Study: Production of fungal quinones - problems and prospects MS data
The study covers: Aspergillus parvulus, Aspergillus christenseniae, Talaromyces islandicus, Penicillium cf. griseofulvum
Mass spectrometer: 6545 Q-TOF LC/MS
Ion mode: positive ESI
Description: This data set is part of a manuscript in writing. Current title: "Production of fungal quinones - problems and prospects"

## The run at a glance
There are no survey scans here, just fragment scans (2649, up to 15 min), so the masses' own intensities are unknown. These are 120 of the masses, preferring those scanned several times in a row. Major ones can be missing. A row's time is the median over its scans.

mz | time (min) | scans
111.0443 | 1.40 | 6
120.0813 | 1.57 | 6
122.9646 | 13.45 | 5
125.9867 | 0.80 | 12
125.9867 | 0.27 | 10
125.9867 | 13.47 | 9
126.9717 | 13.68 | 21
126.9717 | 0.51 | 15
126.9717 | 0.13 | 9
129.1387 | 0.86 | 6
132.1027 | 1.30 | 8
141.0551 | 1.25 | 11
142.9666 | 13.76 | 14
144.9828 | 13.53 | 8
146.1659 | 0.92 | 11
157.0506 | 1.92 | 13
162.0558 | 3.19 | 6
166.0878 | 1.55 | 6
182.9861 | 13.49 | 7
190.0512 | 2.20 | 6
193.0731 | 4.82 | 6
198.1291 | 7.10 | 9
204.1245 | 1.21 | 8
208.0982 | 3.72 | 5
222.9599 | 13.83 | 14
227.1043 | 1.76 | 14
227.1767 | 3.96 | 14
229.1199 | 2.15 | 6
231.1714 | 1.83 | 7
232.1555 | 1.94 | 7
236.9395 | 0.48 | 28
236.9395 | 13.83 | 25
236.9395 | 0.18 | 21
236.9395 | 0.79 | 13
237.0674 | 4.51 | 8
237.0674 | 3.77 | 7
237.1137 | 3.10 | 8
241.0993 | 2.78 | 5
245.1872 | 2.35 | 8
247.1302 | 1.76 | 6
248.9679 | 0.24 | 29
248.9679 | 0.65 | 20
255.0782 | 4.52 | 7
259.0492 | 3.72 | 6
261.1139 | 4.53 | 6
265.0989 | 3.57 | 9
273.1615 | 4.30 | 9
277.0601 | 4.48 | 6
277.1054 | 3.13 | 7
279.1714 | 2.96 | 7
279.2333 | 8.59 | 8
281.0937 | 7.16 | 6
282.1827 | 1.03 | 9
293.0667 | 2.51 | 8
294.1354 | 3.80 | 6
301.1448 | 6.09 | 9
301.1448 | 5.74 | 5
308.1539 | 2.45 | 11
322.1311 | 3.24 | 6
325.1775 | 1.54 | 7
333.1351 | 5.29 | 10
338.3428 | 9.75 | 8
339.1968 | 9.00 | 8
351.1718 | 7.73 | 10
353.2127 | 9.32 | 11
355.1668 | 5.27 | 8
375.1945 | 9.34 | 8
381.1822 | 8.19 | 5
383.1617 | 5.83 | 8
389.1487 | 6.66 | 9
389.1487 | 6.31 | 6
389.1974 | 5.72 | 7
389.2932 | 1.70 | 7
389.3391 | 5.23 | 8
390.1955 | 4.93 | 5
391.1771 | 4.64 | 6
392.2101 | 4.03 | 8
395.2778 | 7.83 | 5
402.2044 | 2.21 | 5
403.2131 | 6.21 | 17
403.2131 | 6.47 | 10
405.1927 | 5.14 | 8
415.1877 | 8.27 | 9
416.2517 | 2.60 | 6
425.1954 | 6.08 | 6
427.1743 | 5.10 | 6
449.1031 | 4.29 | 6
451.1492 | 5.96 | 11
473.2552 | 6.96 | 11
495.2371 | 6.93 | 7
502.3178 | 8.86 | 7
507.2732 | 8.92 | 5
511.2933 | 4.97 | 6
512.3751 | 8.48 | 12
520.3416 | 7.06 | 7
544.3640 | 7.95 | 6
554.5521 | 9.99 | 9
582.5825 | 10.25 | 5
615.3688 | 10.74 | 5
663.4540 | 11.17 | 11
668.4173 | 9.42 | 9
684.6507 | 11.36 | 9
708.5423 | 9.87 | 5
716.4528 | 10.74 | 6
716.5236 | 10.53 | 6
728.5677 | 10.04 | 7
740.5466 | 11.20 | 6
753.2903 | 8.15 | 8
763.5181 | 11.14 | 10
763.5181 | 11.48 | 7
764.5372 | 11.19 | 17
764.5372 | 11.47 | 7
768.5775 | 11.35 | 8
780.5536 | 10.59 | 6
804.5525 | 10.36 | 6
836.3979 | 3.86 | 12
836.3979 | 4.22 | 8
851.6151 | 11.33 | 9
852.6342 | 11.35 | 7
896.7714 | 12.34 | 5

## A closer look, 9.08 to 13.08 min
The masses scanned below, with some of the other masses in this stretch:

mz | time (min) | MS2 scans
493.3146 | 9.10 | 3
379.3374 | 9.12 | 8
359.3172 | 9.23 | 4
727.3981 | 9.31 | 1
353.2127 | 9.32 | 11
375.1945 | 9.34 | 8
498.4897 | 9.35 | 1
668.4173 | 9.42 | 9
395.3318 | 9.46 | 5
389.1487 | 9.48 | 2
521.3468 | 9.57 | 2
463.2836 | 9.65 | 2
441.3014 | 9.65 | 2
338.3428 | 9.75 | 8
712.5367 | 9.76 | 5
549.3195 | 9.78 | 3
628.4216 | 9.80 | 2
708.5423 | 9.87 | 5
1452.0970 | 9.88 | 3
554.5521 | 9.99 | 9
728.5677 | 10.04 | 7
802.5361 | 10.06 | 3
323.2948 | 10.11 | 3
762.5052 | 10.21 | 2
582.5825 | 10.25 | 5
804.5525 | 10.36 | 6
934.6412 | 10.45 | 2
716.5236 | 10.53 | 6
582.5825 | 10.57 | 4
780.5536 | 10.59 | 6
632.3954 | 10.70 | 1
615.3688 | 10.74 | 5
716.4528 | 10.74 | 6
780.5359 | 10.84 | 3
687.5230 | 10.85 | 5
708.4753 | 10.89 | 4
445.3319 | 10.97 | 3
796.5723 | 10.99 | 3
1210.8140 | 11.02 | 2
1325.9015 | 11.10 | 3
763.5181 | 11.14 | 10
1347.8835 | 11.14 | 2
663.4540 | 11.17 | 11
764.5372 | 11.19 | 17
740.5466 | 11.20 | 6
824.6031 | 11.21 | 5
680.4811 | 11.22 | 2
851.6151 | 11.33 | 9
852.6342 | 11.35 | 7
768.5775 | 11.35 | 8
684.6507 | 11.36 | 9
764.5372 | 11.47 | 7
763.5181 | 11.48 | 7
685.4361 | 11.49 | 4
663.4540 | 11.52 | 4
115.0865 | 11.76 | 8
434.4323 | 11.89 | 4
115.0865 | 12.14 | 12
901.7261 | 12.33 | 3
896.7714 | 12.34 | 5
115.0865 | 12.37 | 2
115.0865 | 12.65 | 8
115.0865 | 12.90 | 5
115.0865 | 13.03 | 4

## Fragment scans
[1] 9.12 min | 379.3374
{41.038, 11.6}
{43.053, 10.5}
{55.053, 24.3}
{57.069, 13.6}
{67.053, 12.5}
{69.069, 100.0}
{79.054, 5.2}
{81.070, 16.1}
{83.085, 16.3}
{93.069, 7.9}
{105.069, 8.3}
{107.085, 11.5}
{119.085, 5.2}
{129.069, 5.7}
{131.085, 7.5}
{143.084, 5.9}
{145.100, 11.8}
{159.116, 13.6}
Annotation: The ion is C28H43+. Class: Steroids and steroid derivatives. A better scan would help confirm this.
Fragment ions:
  41.038: C3H5+
  43.053: C3H7+
  55.053: C4H7+
  57.069: C4H9+
  67.053: C5H7+
  69.069: C5H9+
  79.054: C6H7+
  81.070: C6H9+
  83.085: C6H11+
  93.069: C7H9+
  105.069: C8H9+
  107.085: C8H11+
  119.085: C9H11+
  129.069: C10H9+
  131.085: C10H11+
  143.084: C11H11+
  145.100: C11H13+
  159.116: C12H15+
Chance of each structure:
  Ergosterol, CC(C)C(C)C=CC(C)C1CCC2C3=CC=C4CC(O)CCC4(C)C3CCC21C as [M+H-H2O]+: 0.23
  CC(C)C(C)C=CC(C)C1CCC2C3C(O)C=C4CC(O)CCC4(C)C3CCC12C as [M+H-2H2O]+: 0.07
  CC1=C(C=CC2=CCCC3(C)C2CCC3C(C)C=CC(C)C(C)C)CC(O)CC1 as [M+H-H2O]+: 0.04
  ergosta-7,22-diene-3beta,6beta-diol, CC(C)C(C)C=CC(C)C1CCC2C3=CC(O)C4CC(O)CCC4(C)C3CCC21C as [M+H-2H2O]+: 0.03
  none of these: 0.63

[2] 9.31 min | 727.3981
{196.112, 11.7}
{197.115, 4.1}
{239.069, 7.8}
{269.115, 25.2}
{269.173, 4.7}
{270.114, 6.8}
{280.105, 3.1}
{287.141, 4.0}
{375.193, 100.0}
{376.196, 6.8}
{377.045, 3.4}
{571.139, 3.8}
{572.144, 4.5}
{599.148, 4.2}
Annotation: Best ion formula, uncertain: C46H56NaO6+. Another ion of the same compound would help confirm this.
Fragment ions:
  239.069: C15H11O3+

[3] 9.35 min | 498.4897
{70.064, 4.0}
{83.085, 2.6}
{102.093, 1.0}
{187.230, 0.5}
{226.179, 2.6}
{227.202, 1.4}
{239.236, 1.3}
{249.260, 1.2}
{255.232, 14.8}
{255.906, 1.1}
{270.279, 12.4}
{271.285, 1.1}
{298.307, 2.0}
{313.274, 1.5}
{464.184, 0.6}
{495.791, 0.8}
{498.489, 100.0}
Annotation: Best ion formula, uncertain: C31H64NO3+.
Fragment ions:
  83.085: C6H11+
  226.179: C13H24NO2+
  239.236: C16H31O+
  255.232: C16H31O2+
  270.279: C17H36NO+
  313.274: C19H37O3+
  498.489: C31H64NO3+ (precursor)

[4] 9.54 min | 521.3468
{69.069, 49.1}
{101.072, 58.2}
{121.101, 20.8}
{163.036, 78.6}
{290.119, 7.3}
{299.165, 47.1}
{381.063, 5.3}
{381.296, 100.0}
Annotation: Low-mass fragments fit 121.101 C9H13+, 69.069 C5H9+.

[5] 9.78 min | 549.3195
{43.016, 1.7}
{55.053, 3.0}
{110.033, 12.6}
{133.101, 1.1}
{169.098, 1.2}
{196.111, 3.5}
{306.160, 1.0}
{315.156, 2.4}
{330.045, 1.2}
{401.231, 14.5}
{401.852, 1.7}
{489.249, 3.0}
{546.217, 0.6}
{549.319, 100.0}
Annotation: Low-mass fragments fit 133.101 C10H13+, 55.053 C4H7+.

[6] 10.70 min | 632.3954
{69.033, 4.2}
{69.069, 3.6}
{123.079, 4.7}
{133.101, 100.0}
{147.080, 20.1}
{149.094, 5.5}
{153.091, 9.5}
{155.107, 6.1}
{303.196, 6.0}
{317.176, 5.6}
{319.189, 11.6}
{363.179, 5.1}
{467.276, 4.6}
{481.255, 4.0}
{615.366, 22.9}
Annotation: Ranked ion formulas (unconfirmed): C34H54N3O8+, score 0.17; C39H54NO6+, score 0.16. Mass differences fit NH3 to 615.366. Low-mass fragments fit 155.107 C9H15O2+, 133.101 C10H13+.

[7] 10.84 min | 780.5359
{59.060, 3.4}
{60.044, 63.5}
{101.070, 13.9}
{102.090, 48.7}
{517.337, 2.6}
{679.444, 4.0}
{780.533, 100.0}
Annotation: Low-mass fragments fit 101.070 C4H9N2O+, 60.044 C2H6NO+, 59.060 C2H7N2+.

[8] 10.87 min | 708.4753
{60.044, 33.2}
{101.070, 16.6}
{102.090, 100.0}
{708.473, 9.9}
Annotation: Low-mass fragments fit 101.070 C4H9N2O+, 60.044 C2H6NO+.

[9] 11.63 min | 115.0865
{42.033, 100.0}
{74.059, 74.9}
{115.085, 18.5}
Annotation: Best ion formula, uncertain: C5H11N2O+. A better scan would help confirm this.
Fragment ions:
  42.033: C2H4N+
  74.059: C3H8NO+
  115.085: C5H11N2O+ (precursor)

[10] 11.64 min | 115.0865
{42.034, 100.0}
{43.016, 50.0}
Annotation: Best ion formula, uncertain: C5H11N2O+. A better scan would help confirm this.
Fragment ions:
  42.034: C2H4N+

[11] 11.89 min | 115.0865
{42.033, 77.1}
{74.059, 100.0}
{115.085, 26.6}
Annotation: Best ion formula, uncertain: C5H11N2O+. A better scan would help confirm this.
Fragment ions:
  42.033: C2H4N+
  74.059: C3H8NO+

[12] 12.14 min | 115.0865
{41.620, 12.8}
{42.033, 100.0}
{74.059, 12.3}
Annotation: Likely formula C5H10N2O ([M+H]+, ion C5H11N2O+). A better scan would help confirm this.
Fragment ions:
  42.033: C2H4N+

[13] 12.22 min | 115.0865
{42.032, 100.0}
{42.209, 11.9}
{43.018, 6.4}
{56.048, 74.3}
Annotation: Best ion formula, uncertain: C5H11N2O+. A better scan would help confirm this. Much of the strong signal is not assigned to this ion.

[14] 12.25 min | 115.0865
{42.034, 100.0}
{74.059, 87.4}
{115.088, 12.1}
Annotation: Best ion formula, uncertain: C5H11N2O+. A better scan would help confirm this.
Fragment ions:
  42.034: C2H4N+
  115.088: C5H11N2O+ (precursor)

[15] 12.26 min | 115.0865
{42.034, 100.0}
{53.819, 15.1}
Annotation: Likely formula C5H10N2O ([M+H]+, ion C5H11N2O+). A better scan would help confirm this.
Fragment ions:
  42.034: C2H4N+

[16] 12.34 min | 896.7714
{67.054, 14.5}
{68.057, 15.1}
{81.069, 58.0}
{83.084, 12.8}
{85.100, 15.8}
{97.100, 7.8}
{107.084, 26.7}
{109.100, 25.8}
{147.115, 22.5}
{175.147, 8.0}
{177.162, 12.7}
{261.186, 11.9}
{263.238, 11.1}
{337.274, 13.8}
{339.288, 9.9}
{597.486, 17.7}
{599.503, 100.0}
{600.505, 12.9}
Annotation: Lipid: TG 54:6 (C57H98O6, [M+NH4]+).
Fragment ions:
  67.054: C5H7+
  81.069: C6H9+
  85.100: C6H13+
  97.100: C7H13+
  107.084: C8H11+
  109.100: C8H13+
  175.147: C13H19+
  261.186: C17H25O2+
  337.274: C21H37O3+
  339.288: C21H39O3+
  597.486: C39H65O4+
  599.503: C39H67O4+

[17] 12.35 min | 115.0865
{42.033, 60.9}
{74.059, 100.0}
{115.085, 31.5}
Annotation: Best ion formula, uncertain: C5H11N2O+. A better scan would help confirm this.
Fragment ions:
  42.033: C2H4N+
  74.059: C3H8NO+
  115.085: C5H11N2O+ (precursor)

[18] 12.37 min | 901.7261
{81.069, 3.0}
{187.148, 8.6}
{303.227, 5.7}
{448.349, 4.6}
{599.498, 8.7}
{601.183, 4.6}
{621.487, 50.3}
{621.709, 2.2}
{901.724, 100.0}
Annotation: Appears at about the same time as scan 16, and the two masses fit one molecule, C57H98O6, as [M+NH4]+ there and [M+Na]+ here. So this ion is probably C57H98NaO6+.
Fragment ions:
  81.069: C6H9+
  187.148: C14H19+
  303.227: C18H32NaO2+
  901.724: C57H98NaO6+ (precursor)

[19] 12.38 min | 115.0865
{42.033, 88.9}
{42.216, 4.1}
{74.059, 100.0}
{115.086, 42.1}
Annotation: Best ion formula, uncertain: C5H11N2O+. A better scan would help confirm this.
Fragment ions:
  42.033: C2H4N+
  74.059: C3H8NO+
  115.086: C5H11N2O+ (precursor)

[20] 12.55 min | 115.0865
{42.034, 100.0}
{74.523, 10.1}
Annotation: Likely formula C5H10N2O ([M+H]+, ion C5H11N2O+). A better scan would help confirm this.
Fragment ions:
  42.034: C2H4N+

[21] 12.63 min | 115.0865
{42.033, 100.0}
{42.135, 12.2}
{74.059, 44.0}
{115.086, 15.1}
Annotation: Best ion formula, uncertain: C5H11N2O+. A better scan would help confirm this.
Fragment ions:
  42.033: C2H4N+
  115.086: C5H11N2O+ (precursor)

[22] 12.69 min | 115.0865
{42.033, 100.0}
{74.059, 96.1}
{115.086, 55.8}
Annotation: Best ion formula, uncertain: C5H11N2O+. A better scan would help confirm this.
Fragment ions:
  42.033: C2H4N+
  74.059: C3H8NO+
  115.086: C5H11N2O+ (precursor)

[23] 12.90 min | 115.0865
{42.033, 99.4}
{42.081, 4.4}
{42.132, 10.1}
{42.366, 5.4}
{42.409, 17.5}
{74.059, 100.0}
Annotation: Best ion formula, uncertain: C5H11N2O+. A better scan would help confirm this.

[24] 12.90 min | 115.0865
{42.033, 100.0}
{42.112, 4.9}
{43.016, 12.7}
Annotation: Best ion formula, uncertain: C5H11N2O+.
Fragment ions:
  42.033: C2H4N+

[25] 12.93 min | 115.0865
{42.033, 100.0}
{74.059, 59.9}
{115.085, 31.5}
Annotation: Best ion formula, uncertain: C5H11N2O+. A better scan would help confirm this.
Fragment ions:
  42.033: C2H4N+
  74.059: C3H8NO+
  115.085: C5H11N2O+ (precursor)

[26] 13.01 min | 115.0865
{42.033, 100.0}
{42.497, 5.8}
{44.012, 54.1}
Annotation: The ion is C5H11N2O+. A better scan would help confirm this.

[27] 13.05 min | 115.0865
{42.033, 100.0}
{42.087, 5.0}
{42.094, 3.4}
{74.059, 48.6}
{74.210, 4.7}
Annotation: Best ion formula, uncertain: C5H11N2O+. A better scan would help confirm this.
Fragment ions:
  42.033: C2H4N+
  74.059: C3H8NO+

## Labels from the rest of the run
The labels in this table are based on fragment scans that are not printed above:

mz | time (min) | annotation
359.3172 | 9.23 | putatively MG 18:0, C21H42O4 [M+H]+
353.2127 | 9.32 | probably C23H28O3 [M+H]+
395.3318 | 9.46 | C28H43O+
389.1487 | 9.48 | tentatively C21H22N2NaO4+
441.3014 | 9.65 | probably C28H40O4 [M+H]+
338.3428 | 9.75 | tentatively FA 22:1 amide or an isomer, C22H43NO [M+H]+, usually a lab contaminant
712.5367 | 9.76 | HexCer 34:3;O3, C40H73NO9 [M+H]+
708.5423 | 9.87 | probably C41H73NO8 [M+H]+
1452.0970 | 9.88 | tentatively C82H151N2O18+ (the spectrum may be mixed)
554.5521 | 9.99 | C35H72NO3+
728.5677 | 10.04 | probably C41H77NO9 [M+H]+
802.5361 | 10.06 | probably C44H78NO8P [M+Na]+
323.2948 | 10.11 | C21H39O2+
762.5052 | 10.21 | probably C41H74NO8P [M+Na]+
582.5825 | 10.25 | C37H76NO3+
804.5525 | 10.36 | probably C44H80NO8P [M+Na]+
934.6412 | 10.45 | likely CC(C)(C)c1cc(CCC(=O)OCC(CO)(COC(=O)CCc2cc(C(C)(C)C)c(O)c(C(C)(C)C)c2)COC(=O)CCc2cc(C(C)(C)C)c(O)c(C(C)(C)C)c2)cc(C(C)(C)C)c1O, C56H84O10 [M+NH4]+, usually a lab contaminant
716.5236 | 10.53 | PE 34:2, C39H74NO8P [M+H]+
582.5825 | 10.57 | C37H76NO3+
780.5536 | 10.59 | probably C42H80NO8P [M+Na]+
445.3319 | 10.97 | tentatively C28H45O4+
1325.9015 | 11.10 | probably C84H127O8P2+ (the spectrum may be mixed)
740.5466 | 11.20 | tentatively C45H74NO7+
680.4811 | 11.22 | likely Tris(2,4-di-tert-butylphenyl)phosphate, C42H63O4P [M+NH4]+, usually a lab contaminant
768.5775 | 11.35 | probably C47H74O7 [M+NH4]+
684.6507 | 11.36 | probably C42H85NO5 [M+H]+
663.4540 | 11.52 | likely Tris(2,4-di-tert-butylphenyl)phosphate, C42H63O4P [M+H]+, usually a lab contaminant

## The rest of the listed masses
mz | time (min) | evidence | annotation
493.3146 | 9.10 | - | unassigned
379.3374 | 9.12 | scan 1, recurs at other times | probably C28H43+ (perhaps background, or a peak's tail)
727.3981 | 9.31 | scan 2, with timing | probably [2M+Na]+ of the molecule that gives 353.2127 (C23H28O3)
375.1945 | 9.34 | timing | probably [M+Na]+ of the molecule that gives 353.2127 (C23H28O3)
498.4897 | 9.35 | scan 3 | tentatively C31H64NO3+
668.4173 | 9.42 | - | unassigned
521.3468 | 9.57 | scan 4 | unassigned
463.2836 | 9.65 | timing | probably [M+Na]+ of the molecule that gives 441.3014 (C28H40O4)
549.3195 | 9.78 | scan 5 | unassigned
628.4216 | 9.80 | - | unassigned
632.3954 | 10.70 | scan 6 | unassigned
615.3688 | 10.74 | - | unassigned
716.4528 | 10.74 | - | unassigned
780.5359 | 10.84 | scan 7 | unassigned
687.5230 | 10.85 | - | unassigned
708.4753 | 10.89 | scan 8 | unassigned
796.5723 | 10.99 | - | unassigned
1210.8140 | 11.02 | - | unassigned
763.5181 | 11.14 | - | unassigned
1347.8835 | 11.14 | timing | probably [2M+Na]+ of the molecule that gives 680.4811 (likely Tris(2,4-di-tert-butylphenyl)phosphate), usually a lab contaminant
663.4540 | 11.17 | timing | probably [M+H]+ of the molecule that gives 680.4811 (likely Tris(2,4-di-tert-butylphenyl)phosphate), usually a lab contaminant
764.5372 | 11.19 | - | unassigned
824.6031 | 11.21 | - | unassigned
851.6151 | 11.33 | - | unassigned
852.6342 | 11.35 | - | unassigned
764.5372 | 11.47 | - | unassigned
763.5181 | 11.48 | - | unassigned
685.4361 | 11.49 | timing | probably [M+Na]+ of the molecule that gives 663.4540 (likely Tris(2,4-di-tert-butylphenyl)phosphate), usually a lab contaminant
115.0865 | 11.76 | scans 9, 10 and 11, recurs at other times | tentatively C5H11N2O+ (perhaps background, or a peak's tail)
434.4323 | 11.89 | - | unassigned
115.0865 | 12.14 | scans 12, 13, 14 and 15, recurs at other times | probably C5H10N2O [M+H]+ (perhaps background, or a peak's tail)
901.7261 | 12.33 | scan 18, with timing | probably [M+Na]+ of the molecule that gives 896.7714 (TG 54:6)
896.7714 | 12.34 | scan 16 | TG 54:6, C57H98O6 [M+NH4]+
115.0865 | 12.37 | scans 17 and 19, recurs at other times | tentatively C5H11N2O+ (perhaps background, or a peak's tail)
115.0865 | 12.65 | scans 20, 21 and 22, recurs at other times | probably C5H10N2O [M+H]+ (perhaps background, or a peak's tail)
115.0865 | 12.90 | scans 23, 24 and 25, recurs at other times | tentatively C5H11N2O+ (perhaps background, or a peak's tail)
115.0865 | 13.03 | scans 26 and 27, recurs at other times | probably C5H11N2O+ (perhaps background, or a peak's tail)

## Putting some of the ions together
- At 9.32 min, 3 masses probably come from one molecule, C23H28O3: 353.2127 [M+H]+, 375.1945 [M+Na]+ and 727.3981 [2M+Na]+.
- At 9.65 min, 2 masses probably come from one molecule, C28H40O4: 441.3014 [M+H]+ and 463.2836 [M+Na]+.
- At 11.22 min, 3 masses probably come from one molecule, likely Tris(2,4-di-tert-butylphenyl)phosphate (C42H63O4P), usually a lab contaminant: 680.4811 [M+NH4]+, 663.4540 [M+H]+ and 1347.8835 [2M+Na]+.
- At 11.52 min, 2 masses probably come from one molecule, likely Tris(2,4-di-tert-butylphenyl)phosphate (C42H63O4P), usually a lab contaminant: 663.4540 [M+H]+ and 685.4361 [M+Na]+.
- At 12.34 min, 2 masses probably come from one molecule, TG 54:6 (C57H98O6): 896.7714 [M+NH4]+ and 901.7261 [M+Na]+.